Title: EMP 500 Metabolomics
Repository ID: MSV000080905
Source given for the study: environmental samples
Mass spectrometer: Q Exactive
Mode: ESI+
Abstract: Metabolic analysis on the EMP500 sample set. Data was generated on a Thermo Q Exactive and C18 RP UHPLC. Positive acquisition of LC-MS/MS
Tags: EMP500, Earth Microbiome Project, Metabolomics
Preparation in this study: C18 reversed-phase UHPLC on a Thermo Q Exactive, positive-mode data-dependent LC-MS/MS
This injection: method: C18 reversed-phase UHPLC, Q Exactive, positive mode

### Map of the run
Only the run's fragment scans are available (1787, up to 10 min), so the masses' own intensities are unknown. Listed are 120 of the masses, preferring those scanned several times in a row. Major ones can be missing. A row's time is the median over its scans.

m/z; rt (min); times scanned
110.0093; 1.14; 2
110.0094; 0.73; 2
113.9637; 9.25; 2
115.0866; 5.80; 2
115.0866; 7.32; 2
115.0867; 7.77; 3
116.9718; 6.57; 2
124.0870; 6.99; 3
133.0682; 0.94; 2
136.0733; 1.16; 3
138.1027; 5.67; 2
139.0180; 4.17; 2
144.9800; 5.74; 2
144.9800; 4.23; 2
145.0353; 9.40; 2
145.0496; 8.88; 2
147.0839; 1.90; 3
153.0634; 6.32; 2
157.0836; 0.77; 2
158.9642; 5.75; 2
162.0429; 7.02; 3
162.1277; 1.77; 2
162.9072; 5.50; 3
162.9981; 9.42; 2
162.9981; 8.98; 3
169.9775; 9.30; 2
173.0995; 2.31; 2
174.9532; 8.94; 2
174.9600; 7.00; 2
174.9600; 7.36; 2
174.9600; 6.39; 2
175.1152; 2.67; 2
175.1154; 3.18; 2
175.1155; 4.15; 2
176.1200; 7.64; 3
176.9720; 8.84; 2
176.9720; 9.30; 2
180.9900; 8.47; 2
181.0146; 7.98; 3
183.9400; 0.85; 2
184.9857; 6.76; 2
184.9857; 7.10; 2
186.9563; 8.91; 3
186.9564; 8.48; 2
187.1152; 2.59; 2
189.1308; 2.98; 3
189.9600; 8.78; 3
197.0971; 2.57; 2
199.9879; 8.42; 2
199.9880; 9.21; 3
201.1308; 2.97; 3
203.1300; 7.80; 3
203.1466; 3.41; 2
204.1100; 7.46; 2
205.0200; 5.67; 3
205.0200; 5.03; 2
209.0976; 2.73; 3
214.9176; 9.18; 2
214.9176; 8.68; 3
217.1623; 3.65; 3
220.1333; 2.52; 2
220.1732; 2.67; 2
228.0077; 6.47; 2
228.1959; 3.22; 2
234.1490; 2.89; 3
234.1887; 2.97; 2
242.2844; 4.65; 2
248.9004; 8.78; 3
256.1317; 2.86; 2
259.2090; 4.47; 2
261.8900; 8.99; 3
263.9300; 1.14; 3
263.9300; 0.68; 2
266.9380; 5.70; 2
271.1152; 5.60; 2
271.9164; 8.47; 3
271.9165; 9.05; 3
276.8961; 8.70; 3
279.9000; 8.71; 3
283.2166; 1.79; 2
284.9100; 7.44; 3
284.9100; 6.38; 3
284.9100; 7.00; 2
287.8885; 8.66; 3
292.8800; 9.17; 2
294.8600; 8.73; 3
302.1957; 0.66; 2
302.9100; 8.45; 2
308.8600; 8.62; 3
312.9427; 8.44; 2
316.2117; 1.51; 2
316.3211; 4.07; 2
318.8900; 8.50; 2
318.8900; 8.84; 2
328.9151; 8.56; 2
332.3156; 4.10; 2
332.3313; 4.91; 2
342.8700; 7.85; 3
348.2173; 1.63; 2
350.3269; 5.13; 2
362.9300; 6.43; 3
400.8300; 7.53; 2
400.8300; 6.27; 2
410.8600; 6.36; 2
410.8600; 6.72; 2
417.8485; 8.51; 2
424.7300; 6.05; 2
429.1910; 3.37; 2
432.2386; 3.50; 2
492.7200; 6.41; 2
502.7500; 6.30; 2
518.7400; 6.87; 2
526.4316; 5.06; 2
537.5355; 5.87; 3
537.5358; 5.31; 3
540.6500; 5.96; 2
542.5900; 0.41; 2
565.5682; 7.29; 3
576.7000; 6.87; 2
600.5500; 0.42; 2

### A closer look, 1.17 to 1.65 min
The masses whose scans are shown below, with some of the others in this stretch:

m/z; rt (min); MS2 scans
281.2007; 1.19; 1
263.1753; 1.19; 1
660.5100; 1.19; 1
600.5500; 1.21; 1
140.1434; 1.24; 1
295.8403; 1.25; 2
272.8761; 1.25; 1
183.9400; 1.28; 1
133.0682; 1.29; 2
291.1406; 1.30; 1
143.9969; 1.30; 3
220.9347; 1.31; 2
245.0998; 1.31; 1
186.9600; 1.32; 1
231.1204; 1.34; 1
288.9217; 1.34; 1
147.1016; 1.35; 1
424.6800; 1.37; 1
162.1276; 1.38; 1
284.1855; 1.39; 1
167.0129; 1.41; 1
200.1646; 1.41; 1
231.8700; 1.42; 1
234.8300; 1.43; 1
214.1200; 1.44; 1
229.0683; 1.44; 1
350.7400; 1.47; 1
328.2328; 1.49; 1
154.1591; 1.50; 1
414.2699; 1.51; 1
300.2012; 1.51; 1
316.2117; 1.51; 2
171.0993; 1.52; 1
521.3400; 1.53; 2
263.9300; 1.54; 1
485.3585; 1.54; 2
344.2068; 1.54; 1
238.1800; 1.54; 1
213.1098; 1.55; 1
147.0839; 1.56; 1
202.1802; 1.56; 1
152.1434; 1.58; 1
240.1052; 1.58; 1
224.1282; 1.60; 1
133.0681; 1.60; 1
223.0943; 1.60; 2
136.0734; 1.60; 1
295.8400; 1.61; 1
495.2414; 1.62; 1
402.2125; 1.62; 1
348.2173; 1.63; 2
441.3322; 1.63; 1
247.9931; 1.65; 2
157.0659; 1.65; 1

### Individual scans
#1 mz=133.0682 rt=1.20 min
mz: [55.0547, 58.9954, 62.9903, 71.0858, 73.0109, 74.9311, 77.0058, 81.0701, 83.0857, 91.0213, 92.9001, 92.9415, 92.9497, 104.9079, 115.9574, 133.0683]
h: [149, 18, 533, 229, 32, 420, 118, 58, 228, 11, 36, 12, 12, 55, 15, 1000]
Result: Tentative composition C6H13OS+.
Ranked candidates for C6H12OS [M+H]+: 1-sulfinylhexane, CCCCCC=S=O: 0.17; 3-methyl-1-sulfinylpentane, CCC(C)CC=S=O: 0.04; not listed: 0.79
Peak formulas, by exact mass: 133.0683: C6H13OS+ precursor; 83.0857: C6H11+ (H2OS lost); 81.0701: C6H9+; 77.0058: C2H5OS+ (C4H8 lost); 73.0109: C3H5S+ (C3H8O lost); 71.0858: C5H11+ (CH2OS lost); 62.9903: CH3OS+ (C5H10 lost); 55.0547: C4H7+ (C2H6OS lost)

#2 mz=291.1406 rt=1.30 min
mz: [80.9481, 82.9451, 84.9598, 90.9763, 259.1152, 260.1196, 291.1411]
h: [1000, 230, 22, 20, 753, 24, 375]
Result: Tentative composition C11H24NaO7+. This ion alone may not settle the call. Some main peaks are unassigned, so the spectrum may be mixed.

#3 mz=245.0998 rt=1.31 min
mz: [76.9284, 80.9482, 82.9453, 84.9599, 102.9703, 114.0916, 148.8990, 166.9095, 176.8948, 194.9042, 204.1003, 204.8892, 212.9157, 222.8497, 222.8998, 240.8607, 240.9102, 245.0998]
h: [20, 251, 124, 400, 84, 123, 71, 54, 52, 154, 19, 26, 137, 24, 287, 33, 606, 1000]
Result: Reads as inorganic or metal-containing ion.

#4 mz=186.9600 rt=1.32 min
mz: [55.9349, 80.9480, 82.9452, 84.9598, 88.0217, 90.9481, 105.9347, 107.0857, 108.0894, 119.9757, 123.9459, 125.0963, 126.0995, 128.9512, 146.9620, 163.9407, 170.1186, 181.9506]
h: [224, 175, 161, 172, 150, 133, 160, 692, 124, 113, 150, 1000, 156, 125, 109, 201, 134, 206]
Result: Reads as inorganic or metal-containing ion. A better scan would help confirm this.

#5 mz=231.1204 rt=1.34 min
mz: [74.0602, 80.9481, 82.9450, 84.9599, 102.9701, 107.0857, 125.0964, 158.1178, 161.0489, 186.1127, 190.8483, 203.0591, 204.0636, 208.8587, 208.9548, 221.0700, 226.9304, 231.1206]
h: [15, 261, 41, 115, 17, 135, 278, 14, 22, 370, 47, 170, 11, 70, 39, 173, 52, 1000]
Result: The ion is C9H20NaO5+. This ion alone may not settle the call.

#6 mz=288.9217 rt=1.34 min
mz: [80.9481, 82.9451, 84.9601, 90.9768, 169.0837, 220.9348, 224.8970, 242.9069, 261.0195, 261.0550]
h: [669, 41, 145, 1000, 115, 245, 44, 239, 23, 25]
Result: Reads as inorganic or metal-containing ion.

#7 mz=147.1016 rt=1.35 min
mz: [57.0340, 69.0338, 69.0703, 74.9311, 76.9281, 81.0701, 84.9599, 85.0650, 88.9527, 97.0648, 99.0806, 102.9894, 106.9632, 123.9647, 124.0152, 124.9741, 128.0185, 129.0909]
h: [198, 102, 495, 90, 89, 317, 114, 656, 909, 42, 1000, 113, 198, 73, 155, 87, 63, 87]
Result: By mass alone: 99.0806 C6H11O+, 85.0650 C5H9O+, 81.0701 C6H9+, 69.0703 C5H9+, 57.0340 C3H5O+.

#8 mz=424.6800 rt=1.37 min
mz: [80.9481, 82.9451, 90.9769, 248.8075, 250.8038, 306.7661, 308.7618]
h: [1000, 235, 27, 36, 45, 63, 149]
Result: Reads as inorganic or metal-containing ion.

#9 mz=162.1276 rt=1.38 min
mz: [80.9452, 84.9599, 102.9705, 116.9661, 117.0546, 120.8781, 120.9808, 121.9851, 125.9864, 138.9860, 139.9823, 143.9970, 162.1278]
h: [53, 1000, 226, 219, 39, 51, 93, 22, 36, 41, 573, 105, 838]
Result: Reads as inorganic or metal-containing ion.

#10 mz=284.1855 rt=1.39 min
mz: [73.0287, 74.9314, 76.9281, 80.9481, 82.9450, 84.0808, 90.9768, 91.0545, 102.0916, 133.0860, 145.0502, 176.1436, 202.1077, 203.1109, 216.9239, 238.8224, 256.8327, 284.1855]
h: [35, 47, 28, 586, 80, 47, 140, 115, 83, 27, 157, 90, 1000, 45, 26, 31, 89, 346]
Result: Tentative composition C15H26NO4+.
Peak formulas, by exact mass: 284.1855: C15H26NO4+ precursor; 202.1077: C9H16NO4+ (C6H10 lost); 176.1436: C12H18N+ (C3H8O4 lost); 145.0502: C6H9O4+ (C9H17N lost); 102.0916: C5H12NO+ (C10H14O3 lost); 91.0545: C7H7+ (C8H19NO4 lost); 84.0808: C5H10N+

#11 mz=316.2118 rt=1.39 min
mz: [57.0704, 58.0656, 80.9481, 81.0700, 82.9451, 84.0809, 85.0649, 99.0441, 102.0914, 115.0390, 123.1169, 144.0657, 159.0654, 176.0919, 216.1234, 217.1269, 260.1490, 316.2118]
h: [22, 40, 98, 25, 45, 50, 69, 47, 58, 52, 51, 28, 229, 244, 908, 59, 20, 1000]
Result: Tentatively COC(=O)CCC(=O)OCCN1C(C)(C)CC(O)CC1(C)C (C16H29NO5, [M+H]+).
Ranked candidates for C16H29NO5 [M+H]+: COC(=O)CCC(=O)OCCN1C(C)(C)CC(O)CC1(C)C: 0.65; C=C(CC(=O)OC)OOCCN1C(C)(C)CC(O)CC1(C)C: 0.06; COC(=O)CCC(=O)OCCN1C(C)(C)CCC(O)C1(C)C: 0.03; not listed: 0.26
Peak formulas, by exact mass: 316.2118: C16H30NO5+ precursor; 216.1234: C10H18NO4+ (C6H12O lost); 176.0919: C7H14NO4+ (C9H16O lost); 159.0654: C7H11O4+ (C9H19NO lost); 123.1169: C9H15+ (C7H15NO5 lost); 115.0390: C5H7O3+; 102.0914: C5H12NO+; 99.0441: C5H7O2+; 85.0649: C5H9O+; 84.0809: C5H10N+; 58.0656: C3H8N+

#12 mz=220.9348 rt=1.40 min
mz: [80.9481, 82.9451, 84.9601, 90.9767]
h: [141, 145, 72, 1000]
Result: Reads as inorganic or metal-containing ion.

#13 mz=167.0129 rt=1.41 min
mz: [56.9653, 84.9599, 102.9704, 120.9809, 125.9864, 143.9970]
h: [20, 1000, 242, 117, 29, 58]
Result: Reads as inorganic or metal-containing ion.

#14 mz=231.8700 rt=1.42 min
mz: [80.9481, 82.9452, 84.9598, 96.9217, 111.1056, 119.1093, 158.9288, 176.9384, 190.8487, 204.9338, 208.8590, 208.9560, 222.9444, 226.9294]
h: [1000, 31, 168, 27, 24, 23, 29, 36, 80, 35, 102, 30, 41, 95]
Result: Reads as inorganic or metal-containing ion.

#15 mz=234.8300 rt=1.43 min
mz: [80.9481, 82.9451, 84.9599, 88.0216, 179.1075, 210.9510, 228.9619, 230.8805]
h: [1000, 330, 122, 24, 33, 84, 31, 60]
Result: Reads as inorganic or metal-containing ion.

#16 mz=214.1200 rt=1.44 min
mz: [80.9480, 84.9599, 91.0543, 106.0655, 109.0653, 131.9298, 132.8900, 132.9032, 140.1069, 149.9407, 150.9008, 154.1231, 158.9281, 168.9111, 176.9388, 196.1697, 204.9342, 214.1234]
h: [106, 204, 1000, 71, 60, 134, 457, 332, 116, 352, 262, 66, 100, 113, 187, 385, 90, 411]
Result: By mass alone: 109.0653 C7H9O+, 106.0655 C7H8N+, 91.0543 C7H7+. Often a marker: 91.0543 (benzyl or tropylium); isomers are possible.

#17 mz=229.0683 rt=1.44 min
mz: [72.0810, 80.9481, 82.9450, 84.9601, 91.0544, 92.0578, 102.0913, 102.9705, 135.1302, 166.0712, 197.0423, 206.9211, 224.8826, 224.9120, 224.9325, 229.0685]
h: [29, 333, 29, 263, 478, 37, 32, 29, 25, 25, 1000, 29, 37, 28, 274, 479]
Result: Tentative composition C8H14NaO6+. The call may need more than this one scan.
Peak formulas, by exact mass: 229.0685: C8H14NaO6+ precursor; 197.0423: C7H10NaO5+ (CH4O lost); 91.0544: C7H7+

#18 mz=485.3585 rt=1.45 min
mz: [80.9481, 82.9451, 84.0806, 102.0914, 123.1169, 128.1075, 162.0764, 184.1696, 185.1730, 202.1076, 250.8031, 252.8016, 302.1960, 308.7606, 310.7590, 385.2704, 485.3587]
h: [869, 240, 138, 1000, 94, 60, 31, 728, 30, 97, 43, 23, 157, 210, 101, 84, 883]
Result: Tentatively CC1(C)CC(OC(=O)CCC(=O)OC2CC(C)(C)N(CCO)C(C)(C)C2)CC(C)(C)N1CCO or a related isomer (C26H48N2O6, [M+H]+).
Ranked candidates for C26H48N2O6 [M+H]+: CC1(C)CC(OC(=O)CCC(=O)OC2CC(C)(C)N(CCO)C(C)(C)C2)CC(C)(C)N1CCO: 0.33; CCON1C(C)(C)CC(OC(=O)CCC(=O)OC2CC(C)(C)N(OCC)C(C)(C)C2)CC1(C)C: 0.04; not listed: 0.63
Peak formulas, by exact mass: 485.3587: C26H49N2O6+ precursor; 385.2704: C20H37N2O5+ (C6H12O lost); 302.1960: C15H28NO5+ (C11H21NO lost); 202.1076: C9H16NO4+; 184.1696: C11H22NO+; 128.1075: C7H14NO+; 123.1169: C9H15+; 102.0914: C5H12NO+; 84.0806: C5H10N+

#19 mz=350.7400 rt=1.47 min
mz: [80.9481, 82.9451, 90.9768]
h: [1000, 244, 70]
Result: Reads as inorganic or metal-containing ion.

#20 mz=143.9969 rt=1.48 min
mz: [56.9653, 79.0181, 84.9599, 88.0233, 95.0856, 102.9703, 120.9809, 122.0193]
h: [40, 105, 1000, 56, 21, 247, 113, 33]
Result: Reads as inorganic or metal-containing ion.

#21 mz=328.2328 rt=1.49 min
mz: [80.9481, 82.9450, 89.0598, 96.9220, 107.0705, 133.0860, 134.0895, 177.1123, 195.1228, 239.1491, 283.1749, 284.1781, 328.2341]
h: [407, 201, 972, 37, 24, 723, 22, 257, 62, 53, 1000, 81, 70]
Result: Tentatively CCOCCOCCOCCOCCOCCOCCO (C14H30O7, [M+NH4]+). Likely class: Organooxygen compounds.
Ranked candidates for C14H30O7 [M+NH4]+: CCOCCOCCOCCOCCOCCOCCO: 0.61; not listed: 0.39
Peak formulas, by exact mass: 328.2341: C14H34NO7+ precursor; 283.1749: C12H27O7+ (C2H7N lost); 239.1491: C10H23O6+ (C4H11NO lost); 195.1228: C8H19O5+ (C6H15NO2 lost); 177.1123: C8H17O4+; 133.0860: C6H13O3+; 89.0598: C4H9O2+

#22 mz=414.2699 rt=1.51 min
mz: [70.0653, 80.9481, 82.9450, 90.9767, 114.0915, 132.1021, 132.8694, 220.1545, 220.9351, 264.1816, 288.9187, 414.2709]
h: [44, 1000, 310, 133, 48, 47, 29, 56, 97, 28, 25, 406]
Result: Tentative composition C18H40NO9+. A better scan would help confirm this. Some main peaks are unassigned, so the spectrum may be mixed.

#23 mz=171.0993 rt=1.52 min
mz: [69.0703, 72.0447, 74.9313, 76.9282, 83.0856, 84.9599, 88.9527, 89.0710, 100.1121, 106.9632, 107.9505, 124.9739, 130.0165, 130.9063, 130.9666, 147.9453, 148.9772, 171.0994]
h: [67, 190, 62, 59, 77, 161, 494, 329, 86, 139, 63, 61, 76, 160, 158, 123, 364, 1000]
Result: The ion is C7H16NaO3+. This ion alone may not settle the call. Some main peaks are unassigned, so the spectrum may be mixed.

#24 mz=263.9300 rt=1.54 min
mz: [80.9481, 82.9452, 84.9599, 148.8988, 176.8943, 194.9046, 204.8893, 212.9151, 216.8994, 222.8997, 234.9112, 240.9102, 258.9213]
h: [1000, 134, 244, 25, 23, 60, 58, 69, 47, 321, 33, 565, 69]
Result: Reads as inorganic or metal-containing ion.

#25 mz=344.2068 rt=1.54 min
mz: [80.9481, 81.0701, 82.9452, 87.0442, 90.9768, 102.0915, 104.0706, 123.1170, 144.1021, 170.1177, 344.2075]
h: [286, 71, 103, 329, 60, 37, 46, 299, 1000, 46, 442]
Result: Tentative composition C17H30NO6+.
Ranked candidates for C17H29NO6 [M+H]+: CC(=O)OCCN1C(C)(C)CC(OC(=O)CCC(=O)O)CC1(C)C (in silico): 0.13; not listed: 0.87
Peak formulas, by exact mass: 344.2075: C17H30NO6+ precursor; 170.1177: C9H16NO2+ (C8H14O4 lost); 144.1021: C7H14NO2+; 123.1170: C9H15+; 104.0706: C4H10NO2+; 87.0442: C4H7O2+; 81.0701: C6H9+

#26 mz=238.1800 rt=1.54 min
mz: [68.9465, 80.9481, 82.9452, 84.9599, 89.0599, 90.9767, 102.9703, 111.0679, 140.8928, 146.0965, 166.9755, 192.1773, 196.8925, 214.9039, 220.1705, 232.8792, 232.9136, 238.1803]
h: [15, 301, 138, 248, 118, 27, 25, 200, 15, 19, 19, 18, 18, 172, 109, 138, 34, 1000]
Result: Tentative composition C14H24NO2+. This ion alone may not settle the call.

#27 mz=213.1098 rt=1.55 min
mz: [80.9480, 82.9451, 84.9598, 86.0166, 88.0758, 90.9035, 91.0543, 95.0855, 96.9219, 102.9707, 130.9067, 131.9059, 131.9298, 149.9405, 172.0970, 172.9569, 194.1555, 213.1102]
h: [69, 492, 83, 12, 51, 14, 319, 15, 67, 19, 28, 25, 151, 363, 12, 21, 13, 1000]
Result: Reads as inorganic or metal-containing ion. A better scan would help confirm this.

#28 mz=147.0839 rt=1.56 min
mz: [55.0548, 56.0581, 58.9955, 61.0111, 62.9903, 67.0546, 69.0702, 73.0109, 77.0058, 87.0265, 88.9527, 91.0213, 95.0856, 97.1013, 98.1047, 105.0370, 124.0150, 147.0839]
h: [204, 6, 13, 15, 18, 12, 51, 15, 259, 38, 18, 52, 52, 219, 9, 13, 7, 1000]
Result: Likely formula C7H14OS ([M+H]+, ion C7H15OS+).
Peak formulas, by exact mass: 147.0839: C7H15OS+ precursor; 105.0370: C4H9OS+ (C3H6 lost); 97.1013: C7H13+ (H2OS lost); 95.0856: C7H11+; 91.0213: C3H7OS+ (C4H8 lost); 87.0265: C4H7S+ (C3H8O lost); 77.0058: C2H5OS+ (C5H10 lost); 73.0109: C3H5S+ (C4H10O lost); 69.0702: C5H9+ (C2H6OS lost); 67.0546: C5H7+; 62.9903: CH3OS+ (C6H12 lost); 61.0111: C2H5S+ (C5H10O lost); 58.9955: C2H3S+ (C5H12O lost); 55.0548: C4H7+ (C3H8OS lost)

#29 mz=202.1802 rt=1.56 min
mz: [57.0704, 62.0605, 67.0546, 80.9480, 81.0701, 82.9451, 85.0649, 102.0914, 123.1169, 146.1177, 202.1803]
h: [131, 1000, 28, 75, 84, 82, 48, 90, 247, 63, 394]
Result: [M+H]+ of C11H23NO2, probably 4-Hydroxy-1-(2-hydroxyethyl)-2,2,6,6-tetramethylpiperidine, CC1(C)CC(O)CC(C)(C)N1CCO.
Ranked candidates for C11H23NO2 [M+H]+: 4-Hydroxy-1-(2-hydroxyethyl)-2,2,6,6-tetramethylpiperidine, CC1(C)CC(O)CC(C)(C)N1CCO: 0.85; not listed: 0.15
Peak formulas, by exact mass: 202.1803: C11H24NO2+ precursor; 146.1177: C7H16NO2+ (C4H8 lost); 123.1169: C9H15+; 102.0914: C5H12NO+ (C6H12O lost); 85.0649: C5H9O+ (C6H15NO lost); 81.0701: C6H9+; 62.0605: C2H8NO+ (C9H16O lost); 57.0704: C4H9+ (C7H15NO2 lost)

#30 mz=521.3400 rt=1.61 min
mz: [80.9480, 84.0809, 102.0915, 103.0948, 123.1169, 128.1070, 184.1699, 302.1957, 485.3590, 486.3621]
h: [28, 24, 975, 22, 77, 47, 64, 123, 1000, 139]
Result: By mass alone: 123.1169 C9H15+, 102.0915 C5H12NO+.

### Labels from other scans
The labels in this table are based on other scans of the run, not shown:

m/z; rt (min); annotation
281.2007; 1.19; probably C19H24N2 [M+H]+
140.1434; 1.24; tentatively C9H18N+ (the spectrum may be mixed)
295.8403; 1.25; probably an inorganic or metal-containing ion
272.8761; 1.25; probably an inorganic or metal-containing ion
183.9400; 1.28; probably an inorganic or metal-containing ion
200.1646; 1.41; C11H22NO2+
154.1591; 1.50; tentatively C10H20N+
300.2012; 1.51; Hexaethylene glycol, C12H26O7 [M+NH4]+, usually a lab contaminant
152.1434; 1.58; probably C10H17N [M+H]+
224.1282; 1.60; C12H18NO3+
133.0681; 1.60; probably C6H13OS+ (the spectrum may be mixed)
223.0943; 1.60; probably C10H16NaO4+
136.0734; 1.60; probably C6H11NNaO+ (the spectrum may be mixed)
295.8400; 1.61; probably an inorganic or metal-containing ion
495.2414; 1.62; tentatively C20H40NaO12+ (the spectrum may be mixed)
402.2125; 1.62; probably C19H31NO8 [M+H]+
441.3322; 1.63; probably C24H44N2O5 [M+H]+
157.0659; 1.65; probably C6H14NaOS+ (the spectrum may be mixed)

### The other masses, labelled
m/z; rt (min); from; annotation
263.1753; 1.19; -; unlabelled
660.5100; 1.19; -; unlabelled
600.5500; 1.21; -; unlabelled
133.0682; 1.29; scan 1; tentatively C6H13OS+
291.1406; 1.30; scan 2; tentatively C11H24NaO7+ (the spectrum may be mixed)
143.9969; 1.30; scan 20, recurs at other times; probably an inorganic or metal-containing ion (perhaps background, or a peak's tail)
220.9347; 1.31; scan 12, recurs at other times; probably an inorganic or metal-containing ion (perhaps background, or a peak's tail)
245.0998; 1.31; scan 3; probably an inorganic or metal-containing ion
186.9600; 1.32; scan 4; probably an inorganic or metal-containing ion
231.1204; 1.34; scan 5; probably C9H20NaO5+
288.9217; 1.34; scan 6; probably an inorganic or metal-containing ion
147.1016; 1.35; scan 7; unlabelled
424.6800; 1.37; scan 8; probably an inorganic or metal-containing ion
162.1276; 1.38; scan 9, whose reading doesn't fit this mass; unlabelled
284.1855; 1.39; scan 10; tentatively C15H26NO4+
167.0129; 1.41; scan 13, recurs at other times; probably an inorganic or metal-containing ion (perhaps background, or a peak's tail)
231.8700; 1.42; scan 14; probably an inorganic or metal-containing ion
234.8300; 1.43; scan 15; probably an inorganic or metal-containing ion
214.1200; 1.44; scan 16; unlabelled
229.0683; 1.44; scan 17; tentatively C8H14NaO6+
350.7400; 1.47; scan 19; probably an inorganic or metal-containing ion
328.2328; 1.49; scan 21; tentatively CCOCCOCCOCCOCCOCCOCCO, C14H30O7 [M+NH4]+, usually a lab contaminant
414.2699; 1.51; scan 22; tentatively C18H40NO9+ (the spectrum may be mixed)
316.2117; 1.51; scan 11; tentatively COC(=O)CCC(=O)OCCN1C(C)(C)CC(O)CC1(C)C, C16H29NO5 [M+H]+, usually a lab contaminant
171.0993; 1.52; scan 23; probably C7H16NaO3+ (the spectrum may be mixed)
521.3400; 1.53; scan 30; unlabelled
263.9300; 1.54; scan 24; probably an inorganic or metal-containing ion
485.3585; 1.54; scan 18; tentatively CC1(C)CC(OC(=O)CCC(=O)OC2CC(C)(C)N(CCO)C(C)(C)C2)CC(C)(C)N1CCO or an isomer, C26H48N2O6 [M+H]+, usually a lab contaminant
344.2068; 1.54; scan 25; tentatively C17H30NO6+
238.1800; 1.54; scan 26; tentatively C14H24NO2+
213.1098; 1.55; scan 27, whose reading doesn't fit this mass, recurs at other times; unlabelled (perhaps background, or a peak's tail)
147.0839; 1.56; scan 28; probably C7H14OS [M+H]+
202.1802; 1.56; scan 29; likely 4-Hydroxy-1-(2-hydroxyethyl)-2,2,6,6-tetramethylpiperidine, C11H23NO2 [M+H]+, usually a lab contaminant
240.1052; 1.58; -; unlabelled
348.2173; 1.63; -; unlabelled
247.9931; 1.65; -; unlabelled